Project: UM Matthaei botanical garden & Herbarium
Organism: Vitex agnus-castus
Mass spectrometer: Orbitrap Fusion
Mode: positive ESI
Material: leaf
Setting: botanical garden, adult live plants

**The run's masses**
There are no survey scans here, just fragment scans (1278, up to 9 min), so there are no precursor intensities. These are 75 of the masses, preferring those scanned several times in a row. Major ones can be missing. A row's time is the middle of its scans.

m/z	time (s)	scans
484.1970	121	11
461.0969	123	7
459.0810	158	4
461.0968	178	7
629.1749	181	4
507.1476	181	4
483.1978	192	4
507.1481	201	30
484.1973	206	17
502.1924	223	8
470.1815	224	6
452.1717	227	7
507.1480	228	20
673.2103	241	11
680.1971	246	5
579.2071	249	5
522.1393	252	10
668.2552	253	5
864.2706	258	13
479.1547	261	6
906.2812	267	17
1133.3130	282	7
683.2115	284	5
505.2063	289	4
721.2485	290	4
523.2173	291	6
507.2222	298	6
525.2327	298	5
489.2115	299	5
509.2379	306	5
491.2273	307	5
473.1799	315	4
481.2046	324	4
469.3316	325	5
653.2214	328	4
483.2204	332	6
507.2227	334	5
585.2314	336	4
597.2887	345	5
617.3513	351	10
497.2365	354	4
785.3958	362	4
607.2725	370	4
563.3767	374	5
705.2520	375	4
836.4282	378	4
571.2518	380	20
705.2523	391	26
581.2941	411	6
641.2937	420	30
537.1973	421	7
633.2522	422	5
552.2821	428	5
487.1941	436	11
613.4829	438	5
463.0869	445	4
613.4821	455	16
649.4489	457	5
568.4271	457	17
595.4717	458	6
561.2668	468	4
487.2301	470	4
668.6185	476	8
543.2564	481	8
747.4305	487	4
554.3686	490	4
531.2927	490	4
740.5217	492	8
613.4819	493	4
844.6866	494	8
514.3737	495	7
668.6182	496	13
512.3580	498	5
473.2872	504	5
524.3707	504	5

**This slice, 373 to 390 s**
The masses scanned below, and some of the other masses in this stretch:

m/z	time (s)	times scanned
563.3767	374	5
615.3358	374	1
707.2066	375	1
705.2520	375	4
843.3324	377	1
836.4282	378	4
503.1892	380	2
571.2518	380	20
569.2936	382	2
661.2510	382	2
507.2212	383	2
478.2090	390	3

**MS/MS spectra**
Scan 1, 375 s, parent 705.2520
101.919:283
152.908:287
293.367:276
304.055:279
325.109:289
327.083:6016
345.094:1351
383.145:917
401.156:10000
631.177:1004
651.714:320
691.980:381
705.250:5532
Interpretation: Assigned product ions: 401.156 C20H26NaO7+, 345.094 C16H18NaO7+, 327.083 C16H16NaO6+. Likely formula C36H42O13 ([M+Na]+, ion C36H42NaO13+).

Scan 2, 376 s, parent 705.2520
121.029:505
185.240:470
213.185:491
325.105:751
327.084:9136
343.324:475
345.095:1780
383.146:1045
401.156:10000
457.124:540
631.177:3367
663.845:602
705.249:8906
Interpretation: Fragments: 631.177 C32H32NaO12+, 401.156 C20H26NaO7+, 383.146 C20H24NaO6+, 345.095 C16H18NaO7+, 327.084 C16H16NaO6+, 325.105 C17H18NaO5+. Likely formula C36H42O13 ([M+Na]+, ion C36H42NaO13+).

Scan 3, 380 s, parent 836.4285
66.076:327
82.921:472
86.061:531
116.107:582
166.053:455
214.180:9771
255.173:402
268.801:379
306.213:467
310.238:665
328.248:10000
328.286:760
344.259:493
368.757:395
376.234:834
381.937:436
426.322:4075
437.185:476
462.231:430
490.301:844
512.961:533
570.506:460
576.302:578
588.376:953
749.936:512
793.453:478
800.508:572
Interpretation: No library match. Formula: undetermined. Fragments with one fitting formula: 116.107 C6H14NO+, 86.061 C4H8NO+.

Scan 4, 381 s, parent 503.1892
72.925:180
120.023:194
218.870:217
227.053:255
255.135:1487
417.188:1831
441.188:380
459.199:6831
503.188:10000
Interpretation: Peaks explained: 459.199 C23H32NaO8+, 417.188 C21H30NaO7+. Likely formula C24H32O10 ([M+Na]+, ion C24H32NaO10+). Likely class: Prenol lipids.

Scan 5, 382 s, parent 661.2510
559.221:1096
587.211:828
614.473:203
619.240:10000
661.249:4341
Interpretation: Best ion formula, uncertain: C33H41O14+. This scan alone may not settle the call.

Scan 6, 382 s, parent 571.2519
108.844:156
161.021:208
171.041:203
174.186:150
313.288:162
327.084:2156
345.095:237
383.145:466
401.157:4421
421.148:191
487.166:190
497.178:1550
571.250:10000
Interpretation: Peaks explained: 497.178 C25H30NaO9+, 401.157 C20H26NaO7+, 327.084 C16H16NaO6+, 161.021 C7H6NaO3+. Best ion formula, uncertain: C29H40NaO10+.

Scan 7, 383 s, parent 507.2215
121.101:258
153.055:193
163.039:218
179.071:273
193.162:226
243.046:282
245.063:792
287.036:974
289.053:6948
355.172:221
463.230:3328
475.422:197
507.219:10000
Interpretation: Fragment formulas: 463.230 C23H36NaO8+, 289.053 C9H14NaO9+. Likely formula C24H36O10 ([M+Na]+, ion C24H36NaO10+).

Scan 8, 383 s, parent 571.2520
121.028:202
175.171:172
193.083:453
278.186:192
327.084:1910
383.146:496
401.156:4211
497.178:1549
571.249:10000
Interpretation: Fragment formulas: 497.178 C25H30NaO9+, 401.156 C20H26NaO7+, 327.084 C16H16NaO6+. Best ion formula, uncertain: C29H40NaO10+.

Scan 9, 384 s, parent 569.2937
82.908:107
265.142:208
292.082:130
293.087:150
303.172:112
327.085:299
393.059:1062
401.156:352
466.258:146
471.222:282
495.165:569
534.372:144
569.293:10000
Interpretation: The ion is C27H46NaO11+. This scan alone may not settle the call.

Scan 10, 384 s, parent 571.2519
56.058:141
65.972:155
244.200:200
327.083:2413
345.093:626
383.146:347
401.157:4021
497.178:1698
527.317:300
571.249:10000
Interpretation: Fragments: 401.157 C20H26NaO7+, 327.083 C16H16NaO6+. Best ion formula, uncertain: C29H40NaO10+.

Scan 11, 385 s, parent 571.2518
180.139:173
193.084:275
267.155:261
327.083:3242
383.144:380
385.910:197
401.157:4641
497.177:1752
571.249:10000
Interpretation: Assigned product ions: 401.157 C20H26NaO7+, 327.083 C16H16NaO6+. Best ion formula, uncertain: C29H40NaO10+.

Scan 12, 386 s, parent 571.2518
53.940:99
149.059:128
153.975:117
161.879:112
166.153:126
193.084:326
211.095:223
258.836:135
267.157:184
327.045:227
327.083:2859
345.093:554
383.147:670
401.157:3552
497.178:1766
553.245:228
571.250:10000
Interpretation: Fragments: 497.178 C25H30NaO9+, 401.157 C20H26NaO7+, 383.147 C20H24NaO6+, 345.093 C16H18NaO7+, 327.083 C16H16NaO6+, 193.084 C9H14NaO3+. Best ion formula, uncertain: C29H40NaO10+.

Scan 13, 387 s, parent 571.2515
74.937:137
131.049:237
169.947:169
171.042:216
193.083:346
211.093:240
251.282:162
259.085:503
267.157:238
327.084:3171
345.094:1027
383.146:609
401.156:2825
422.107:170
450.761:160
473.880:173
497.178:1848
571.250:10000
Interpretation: Assigned product ions: 497.178 C25H30NaO9+, 401.156 C20H26NaO7+, 383.146 C20H24NaO6+, 345.094 C16H18NaO7+, 327.084 C16H16NaO6+, 211.093 C9H16NaO4+. Best ion formula, uncertain: C29H40NaO10+.

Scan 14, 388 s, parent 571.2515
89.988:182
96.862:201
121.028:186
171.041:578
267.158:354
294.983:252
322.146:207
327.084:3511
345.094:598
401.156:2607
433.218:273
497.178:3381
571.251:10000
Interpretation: Best ion formula, uncertain: C29H40NaO10+.

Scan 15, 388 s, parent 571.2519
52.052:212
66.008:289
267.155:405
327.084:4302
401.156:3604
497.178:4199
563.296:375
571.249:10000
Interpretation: Fragments: 497.178 C25H30NaO9+, 327.084 C16H16NaO6+. Best ion formula, uncertain: C29H40NaO10+.

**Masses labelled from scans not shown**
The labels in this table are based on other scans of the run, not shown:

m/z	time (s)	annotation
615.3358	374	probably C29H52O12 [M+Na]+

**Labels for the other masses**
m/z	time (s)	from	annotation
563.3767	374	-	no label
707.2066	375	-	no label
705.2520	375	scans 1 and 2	probably C36H42O13 [M+Na]+
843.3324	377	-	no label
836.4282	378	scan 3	no label
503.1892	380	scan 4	probably C24H32O10 [M+Na]+
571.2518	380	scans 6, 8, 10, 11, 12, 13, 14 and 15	tentatively C29H40NaO10+
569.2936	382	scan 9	probably C27H46NaO11+
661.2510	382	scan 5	tentatively C33H41O14+
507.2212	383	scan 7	probably C24H36O10 [M+Na]+
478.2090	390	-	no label